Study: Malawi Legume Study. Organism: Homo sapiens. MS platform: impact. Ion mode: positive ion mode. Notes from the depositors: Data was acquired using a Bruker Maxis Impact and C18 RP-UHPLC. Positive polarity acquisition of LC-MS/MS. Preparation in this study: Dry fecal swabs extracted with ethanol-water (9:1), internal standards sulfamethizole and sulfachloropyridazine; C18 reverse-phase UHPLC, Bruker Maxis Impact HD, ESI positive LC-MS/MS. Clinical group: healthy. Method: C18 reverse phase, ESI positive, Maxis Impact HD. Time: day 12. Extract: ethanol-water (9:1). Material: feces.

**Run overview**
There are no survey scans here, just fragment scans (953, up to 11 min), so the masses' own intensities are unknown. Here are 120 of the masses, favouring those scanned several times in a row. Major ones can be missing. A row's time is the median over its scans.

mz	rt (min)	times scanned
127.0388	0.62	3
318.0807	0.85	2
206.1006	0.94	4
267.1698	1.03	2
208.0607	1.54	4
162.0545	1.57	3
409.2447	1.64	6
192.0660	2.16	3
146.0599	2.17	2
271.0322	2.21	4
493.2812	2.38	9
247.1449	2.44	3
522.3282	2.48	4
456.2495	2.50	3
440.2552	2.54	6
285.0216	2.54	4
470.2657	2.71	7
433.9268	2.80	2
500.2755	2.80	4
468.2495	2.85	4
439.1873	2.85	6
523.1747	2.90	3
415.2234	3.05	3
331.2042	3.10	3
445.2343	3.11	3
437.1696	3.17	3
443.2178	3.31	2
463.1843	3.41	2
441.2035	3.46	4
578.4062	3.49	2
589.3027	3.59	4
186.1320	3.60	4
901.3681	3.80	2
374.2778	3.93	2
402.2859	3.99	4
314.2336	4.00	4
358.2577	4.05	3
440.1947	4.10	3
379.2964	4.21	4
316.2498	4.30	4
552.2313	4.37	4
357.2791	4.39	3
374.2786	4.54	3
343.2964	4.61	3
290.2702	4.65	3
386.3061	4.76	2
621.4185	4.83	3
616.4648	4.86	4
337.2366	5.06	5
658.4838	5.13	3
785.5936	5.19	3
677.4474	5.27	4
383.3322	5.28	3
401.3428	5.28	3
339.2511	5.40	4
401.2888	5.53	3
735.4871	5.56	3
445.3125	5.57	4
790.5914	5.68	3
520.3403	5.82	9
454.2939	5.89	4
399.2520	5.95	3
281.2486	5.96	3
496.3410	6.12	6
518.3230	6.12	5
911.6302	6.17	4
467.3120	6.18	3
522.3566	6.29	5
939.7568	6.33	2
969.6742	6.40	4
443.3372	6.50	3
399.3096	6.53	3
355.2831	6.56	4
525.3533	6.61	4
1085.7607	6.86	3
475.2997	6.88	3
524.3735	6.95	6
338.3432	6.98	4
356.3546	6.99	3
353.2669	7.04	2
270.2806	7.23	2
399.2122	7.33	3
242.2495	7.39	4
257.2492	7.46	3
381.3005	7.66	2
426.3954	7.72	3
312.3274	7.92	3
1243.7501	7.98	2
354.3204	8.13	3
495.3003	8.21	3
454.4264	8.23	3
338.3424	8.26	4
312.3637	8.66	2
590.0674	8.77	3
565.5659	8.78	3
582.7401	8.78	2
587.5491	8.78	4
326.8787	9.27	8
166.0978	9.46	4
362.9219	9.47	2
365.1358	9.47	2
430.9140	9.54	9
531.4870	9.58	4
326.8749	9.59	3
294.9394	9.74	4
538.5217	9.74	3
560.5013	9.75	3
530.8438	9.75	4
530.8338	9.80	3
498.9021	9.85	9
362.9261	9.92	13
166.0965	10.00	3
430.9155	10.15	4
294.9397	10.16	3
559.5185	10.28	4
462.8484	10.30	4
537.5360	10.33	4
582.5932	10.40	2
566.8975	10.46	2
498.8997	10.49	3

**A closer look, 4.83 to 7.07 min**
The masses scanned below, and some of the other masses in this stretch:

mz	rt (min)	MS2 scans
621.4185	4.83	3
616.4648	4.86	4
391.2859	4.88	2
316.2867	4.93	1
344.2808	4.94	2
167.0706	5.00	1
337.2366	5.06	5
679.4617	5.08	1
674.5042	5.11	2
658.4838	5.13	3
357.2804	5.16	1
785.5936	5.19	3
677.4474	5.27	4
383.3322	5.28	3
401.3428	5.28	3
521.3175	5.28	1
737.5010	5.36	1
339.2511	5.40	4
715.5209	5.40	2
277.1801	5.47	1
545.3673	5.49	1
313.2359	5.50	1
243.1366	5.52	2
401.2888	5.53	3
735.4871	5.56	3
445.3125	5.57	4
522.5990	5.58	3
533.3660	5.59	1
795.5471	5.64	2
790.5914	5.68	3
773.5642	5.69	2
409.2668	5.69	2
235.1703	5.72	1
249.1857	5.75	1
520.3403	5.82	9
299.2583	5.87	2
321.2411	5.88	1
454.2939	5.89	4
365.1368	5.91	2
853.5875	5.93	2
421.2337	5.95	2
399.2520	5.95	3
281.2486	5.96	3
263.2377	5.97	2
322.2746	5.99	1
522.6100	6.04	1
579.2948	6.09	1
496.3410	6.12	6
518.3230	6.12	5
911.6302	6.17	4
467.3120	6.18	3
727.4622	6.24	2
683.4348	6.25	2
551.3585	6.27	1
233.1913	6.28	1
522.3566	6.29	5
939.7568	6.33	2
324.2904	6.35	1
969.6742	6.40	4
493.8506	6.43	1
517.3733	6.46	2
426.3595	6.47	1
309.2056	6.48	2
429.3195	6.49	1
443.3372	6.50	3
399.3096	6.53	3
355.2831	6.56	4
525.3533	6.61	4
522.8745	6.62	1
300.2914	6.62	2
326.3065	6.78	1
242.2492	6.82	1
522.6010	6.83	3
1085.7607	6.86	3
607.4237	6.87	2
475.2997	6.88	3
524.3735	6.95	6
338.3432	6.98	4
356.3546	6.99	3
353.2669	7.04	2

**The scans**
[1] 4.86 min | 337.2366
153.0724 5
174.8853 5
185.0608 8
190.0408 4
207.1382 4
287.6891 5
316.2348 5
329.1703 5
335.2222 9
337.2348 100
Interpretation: Best ion formula, uncertain: C20H33O4+. A better scan would help confirm this.

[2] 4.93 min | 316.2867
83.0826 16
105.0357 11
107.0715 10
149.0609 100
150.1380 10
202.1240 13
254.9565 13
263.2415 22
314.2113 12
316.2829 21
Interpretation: Best ion formula, uncertain: C18H38NO3+. A better scan would help confirm this.

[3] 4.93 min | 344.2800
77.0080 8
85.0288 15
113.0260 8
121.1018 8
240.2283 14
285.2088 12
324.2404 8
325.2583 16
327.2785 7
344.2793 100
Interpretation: Best ion formula, uncertain: C19H38NO4+.

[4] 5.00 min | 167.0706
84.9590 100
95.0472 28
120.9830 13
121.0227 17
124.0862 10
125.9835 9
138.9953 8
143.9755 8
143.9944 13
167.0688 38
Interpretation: Best ion formula, uncertain: C9H11O3+. Much of the strong signal is not assigned to this ion.

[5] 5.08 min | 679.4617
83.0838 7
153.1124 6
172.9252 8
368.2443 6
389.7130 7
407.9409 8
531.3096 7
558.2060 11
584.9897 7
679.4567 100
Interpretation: Best ion formula, uncertain: C33H68NaO12+. Another ion of the same compound would help confirm this.

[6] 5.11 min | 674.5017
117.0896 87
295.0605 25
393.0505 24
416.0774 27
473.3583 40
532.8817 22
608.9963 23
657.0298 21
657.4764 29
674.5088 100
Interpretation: Best ion formula, uncertain: C33H72NO12+. A better scan would help confirm this.

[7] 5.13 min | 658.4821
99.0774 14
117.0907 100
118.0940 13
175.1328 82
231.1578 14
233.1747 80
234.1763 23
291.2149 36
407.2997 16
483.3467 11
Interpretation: Ranked ion formulas (unconfirmed): C35H68N3O6S+, score 0.08.

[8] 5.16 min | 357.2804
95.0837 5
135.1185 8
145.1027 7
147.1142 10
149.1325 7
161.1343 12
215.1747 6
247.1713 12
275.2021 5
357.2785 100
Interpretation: Best ion formula, uncertain: C24H37O2+.

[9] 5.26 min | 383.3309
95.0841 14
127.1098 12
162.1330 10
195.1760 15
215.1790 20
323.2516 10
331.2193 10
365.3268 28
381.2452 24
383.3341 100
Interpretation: The ion is C27H43O+. A better scan would help confirm this.

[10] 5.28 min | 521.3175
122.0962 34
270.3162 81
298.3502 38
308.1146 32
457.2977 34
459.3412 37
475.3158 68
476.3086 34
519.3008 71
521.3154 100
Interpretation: By mass alone: 122.0962 C8H12N+.

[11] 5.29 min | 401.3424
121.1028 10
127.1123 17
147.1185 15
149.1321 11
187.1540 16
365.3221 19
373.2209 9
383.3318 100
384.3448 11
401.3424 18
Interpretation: Ion C27H45O2+, likely [M+H]+ of C27H44O2; structure open. Likely class: Steroids and steroid derivatives.
Ranked candidates for C27H44O2 [M+H]+:
45% alfacalcidol, C=C1C(=CC=C2CCCC3(C)C2CCC3C(C)CCCC(C)C)CC(O)CC1O
7% cholesta-5,7-dien-3beta,25-diol, CC(CCCC(C)(C)O)C1CCC2C3=CC=C4CC(O)CCC4(C)C3CCC21C
6% 7-Dehydrocholesterol 5,6-oxide, CC(C)CCCC(C)C1CCC2C3=CC4OC45CC(O)CCC5(C)C3CCC21C
4% 3beta-hydroxy-5-cholesten-26-al, CC(C=O)CCCC(C)C1CCC2C3CC=C4CC(O)CCC4(C)C3CCC12C
38% not listed
Peak assignments:
401.3424 = C27H45O2+ (precursor)
383.3318 = C27H43O+ (loss of H2O)
365.3221 = C27H41+ (loss of 2 H2O)
149.1321 = C11H17+
127.1123 = C8H15O+

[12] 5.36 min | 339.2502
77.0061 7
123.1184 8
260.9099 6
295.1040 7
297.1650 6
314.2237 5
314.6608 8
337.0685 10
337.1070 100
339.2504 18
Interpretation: Best ion formula, uncertain: C18H36NaO4+. A better scan would help confirm this. Much of the strong signal is not assigned to this ion.

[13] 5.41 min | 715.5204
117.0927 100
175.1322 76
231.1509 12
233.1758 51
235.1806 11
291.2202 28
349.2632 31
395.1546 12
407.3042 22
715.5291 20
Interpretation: The ion is C36H75O13+. Much of the strong signal is not assigned to this ion.

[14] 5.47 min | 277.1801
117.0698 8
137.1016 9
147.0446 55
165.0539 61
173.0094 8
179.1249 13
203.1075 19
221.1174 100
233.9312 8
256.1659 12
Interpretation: The ion is C17H25O3+. A better scan would help confirm this.
Ranked candidates for C17H24O3 [M+H]+:
5% shogaol, CCCCCC=CC(=O)CCc1ccc(O)c(OC)c1
3% 1-(4-hydroxy-3-methoxyphenyl)dec-5-en-4-one, CCCCC=CC(=O)CCCc1ccc(O)c(OC)c1
3% 1-(4-hydroxy-3-methoxyphenyl)dec-7-en-3-one, CCC=CCCCC(=O)CCc1ccc(O)c(OC)c1
89% not listed
Peak assignments:
221.1174 = C13H17O3+ (loss of C4H8)
203.1075 = C13H15O2+ (loss of C4H10O)
165.0539 = C9H9O3+
147.0446 = C9H7O2+
117.0698 = C9H9+

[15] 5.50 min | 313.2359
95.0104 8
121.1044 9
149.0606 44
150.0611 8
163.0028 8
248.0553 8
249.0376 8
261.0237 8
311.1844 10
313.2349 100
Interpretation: Best ion formula, uncertain: C18H33O4+. A better scan would help confirm this.

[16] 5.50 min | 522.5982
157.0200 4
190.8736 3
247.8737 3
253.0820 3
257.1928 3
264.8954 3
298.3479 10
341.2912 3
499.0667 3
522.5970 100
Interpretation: Best ion formula, uncertain: C36H76N+.

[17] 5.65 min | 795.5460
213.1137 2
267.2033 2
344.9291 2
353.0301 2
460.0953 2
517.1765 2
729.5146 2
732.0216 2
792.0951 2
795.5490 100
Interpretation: Best ion formula, uncertain: C39H80NaO14+. Another ion of the same compound would help confirm this.

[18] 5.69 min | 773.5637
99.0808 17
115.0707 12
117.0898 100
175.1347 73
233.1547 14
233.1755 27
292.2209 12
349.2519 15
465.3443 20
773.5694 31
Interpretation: Best ion formula, uncertain: C39H81O14+.

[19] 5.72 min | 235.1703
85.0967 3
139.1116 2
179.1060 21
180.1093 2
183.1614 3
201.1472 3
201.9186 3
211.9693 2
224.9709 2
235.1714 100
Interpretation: Best ion formula, uncertain: C15H23O2+.
Peak assignments:
235.1714 = C15H23O2+ (precursor)
179.1060 = C11H15O2+ (loss of C4H8)
139.1116 = C9H15O+ (loss of C6H8O)

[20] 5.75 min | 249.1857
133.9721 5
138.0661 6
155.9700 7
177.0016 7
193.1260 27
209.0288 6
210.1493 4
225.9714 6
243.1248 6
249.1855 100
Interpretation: Best ion formula, uncertain: C16H25O2+. A better scan would help confirm this.

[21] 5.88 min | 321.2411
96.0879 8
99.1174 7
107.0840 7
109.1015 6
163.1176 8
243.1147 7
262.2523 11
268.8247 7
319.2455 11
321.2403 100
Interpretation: Best ion formula, uncertain: C20H33O3+. A better scan would help confirm this.

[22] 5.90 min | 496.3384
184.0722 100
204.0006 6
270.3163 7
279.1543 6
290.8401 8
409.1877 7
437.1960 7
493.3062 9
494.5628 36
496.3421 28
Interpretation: Best ion formula, uncertain: C24H51NO7P+. Likely class: Glycerophospholipids.
Peak assignments:
496.3421 = C24H51NO7P+ (precursor)
270.3163 = C18H40N+
184.0722 = C5H15NO4P+

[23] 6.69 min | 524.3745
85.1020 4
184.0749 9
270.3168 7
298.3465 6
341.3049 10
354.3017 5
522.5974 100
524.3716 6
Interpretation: Best ion formula, uncertain: C26H55NO7P+. A better scan would help confirm this. Much of the strong signal is not assigned to this ion.

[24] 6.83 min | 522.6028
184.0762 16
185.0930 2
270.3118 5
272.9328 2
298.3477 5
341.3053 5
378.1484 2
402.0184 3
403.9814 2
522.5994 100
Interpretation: Unknown.

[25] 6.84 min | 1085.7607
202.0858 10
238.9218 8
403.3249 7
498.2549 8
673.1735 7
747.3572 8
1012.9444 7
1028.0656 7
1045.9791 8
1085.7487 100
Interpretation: Best ion formula, uncertain: C54H110NaO19+. Another ion of the same compound would help confirm this.

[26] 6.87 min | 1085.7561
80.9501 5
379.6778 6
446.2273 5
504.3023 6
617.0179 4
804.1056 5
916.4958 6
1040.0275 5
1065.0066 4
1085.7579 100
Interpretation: The ion is C54H110NaO19+. Another ion of the same compound would help confirm this.

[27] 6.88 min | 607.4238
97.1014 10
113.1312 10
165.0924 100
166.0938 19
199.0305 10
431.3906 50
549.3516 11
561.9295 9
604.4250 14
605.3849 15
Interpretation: Best ion formula, uncertain: C35H59O8+.
Peak assignments:
431.3906 = C29H51O2+
165.0924 = C10H13O2+
97.1014 = C7H13+

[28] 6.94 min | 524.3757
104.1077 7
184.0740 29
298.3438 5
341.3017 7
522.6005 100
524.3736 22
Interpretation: The ion is C26H55NO7P+. Much of the strong signal is not assigned to this ion.

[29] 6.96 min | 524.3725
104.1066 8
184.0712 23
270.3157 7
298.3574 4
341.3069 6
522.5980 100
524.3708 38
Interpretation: The ion is C26H55NO7P+. A better scan would help confirm this. Much of the strong signal is not assigned to this ion.

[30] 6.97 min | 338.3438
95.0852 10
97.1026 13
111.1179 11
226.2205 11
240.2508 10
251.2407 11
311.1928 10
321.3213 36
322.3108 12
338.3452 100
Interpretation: The ion is C22H44NO+. A better scan would help confirm this.

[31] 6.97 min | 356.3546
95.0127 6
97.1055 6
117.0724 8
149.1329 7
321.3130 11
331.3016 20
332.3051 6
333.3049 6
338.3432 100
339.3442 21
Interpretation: Best ion formula, uncertain: C22H46NO2+.
Peak assignments:
338.3432 = C22H44NO+ (loss of H2O)
321.3130 = C22H41O+ (loss of H2O + NH3)
149.1329 = C11H17+

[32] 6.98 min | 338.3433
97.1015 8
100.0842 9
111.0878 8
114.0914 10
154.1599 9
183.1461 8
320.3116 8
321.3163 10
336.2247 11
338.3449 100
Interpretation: The ion is C22H44NO+. A better scan would help confirm this.

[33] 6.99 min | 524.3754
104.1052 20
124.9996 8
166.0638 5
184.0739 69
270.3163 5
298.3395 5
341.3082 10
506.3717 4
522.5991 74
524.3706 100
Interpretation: The ion is C26H55NO7P+.

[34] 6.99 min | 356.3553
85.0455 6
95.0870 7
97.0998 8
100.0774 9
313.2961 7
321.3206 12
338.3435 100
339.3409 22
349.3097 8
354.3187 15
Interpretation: Best ion formula, uncertain: C22H46NO2+.
Peak assignments:
338.3435 = C22H44NO+ (loss of H2O)

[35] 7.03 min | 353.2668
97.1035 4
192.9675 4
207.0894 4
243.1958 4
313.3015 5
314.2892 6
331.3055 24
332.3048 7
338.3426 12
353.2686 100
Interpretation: Best ion formula, uncertain: C21H37O4+. A better scan would help confirm this.

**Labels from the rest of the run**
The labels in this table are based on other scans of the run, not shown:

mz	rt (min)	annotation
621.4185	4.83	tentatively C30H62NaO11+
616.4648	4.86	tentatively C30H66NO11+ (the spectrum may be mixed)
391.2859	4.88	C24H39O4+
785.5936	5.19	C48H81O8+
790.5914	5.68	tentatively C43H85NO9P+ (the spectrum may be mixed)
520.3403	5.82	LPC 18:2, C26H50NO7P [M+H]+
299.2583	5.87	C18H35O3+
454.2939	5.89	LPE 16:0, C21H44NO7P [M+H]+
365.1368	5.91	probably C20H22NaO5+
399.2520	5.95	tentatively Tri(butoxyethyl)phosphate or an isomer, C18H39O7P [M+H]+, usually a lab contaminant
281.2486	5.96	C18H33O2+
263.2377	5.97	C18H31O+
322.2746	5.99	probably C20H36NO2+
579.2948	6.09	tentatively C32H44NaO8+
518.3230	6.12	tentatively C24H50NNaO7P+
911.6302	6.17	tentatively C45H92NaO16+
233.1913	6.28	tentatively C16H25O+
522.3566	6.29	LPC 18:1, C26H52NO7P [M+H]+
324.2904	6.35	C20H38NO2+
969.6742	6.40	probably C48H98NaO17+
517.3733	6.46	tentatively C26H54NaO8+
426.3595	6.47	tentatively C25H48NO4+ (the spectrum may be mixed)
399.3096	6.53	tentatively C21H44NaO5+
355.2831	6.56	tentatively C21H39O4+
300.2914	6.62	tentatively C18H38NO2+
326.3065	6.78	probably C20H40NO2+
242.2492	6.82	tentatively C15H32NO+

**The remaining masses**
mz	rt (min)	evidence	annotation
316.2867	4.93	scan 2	tentatively C18H38NO3+
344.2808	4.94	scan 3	tentatively C19H38NO4+
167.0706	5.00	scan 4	tentatively C9H11O3+ (the spectrum may be mixed)
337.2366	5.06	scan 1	tentatively C20H33O4+
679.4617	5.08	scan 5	tentatively C33H68NaO12+
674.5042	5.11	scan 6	tentatively C33H72NO12+
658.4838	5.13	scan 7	not assigned
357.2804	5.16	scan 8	tentatively C24H37O2+
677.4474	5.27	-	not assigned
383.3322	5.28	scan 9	probably C27H43O+
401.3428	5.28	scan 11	probably C27H44O2 [M+H]+
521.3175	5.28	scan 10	not assigned
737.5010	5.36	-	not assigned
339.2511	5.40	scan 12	tentatively C18H36NaO4+ (the spectrum may be mixed)
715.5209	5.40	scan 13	probably C36H75O13+ (the spectrum may be mixed)
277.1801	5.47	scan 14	probably C17H25O3+
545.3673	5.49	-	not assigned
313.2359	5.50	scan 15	tentatively C18H33O4+
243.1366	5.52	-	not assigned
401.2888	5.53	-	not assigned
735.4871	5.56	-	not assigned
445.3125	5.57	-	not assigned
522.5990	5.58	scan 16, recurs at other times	tentatively C36H76N+ (perhaps background, or a peak's tail)
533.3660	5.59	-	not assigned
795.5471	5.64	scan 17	tentatively C39H80NaO14+
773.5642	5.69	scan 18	tentatively C39H81O14+
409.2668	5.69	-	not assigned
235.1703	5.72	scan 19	tentatively C15H23O2+
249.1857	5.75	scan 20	tentatively C16H25O2+
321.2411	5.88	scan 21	tentatively C20H33O3+
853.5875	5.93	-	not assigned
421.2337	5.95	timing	probably [M+Na]+ of the molecule that gives 399.2520 (tentatively Tri(butoxyethyl)phosphate or an isomer), usually a lab contaminant
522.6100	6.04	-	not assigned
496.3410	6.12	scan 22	tentatively C24H51NO7P+
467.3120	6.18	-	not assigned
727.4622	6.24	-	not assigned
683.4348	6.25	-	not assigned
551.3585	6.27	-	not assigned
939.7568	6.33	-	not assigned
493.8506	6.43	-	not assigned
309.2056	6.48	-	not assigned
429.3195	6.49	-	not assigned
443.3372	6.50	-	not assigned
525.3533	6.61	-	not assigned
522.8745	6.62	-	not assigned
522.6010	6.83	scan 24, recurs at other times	not assigned (perhaps background, or a peak's tail)
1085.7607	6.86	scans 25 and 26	tentatively C54H110NaO19+
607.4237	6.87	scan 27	tentatively C35H59O8+
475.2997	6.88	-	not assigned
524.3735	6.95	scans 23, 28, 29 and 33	tentatively C26H55NO7P+ (the spectrum may be mixed)
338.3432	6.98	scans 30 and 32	probably C22H44NO+
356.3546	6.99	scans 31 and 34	tentatively C22H46NO2+
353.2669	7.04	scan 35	tentatively C21H37O4+

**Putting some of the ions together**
- At 5.95 min, 2 masses probably come from one molecule, tentatively Tri(butoxyethyl)phosphate or an isomer (C18H39O7P), usually a lab contaminant: 399.2520 [M+H]+ and 421.2337 [M+Na]+.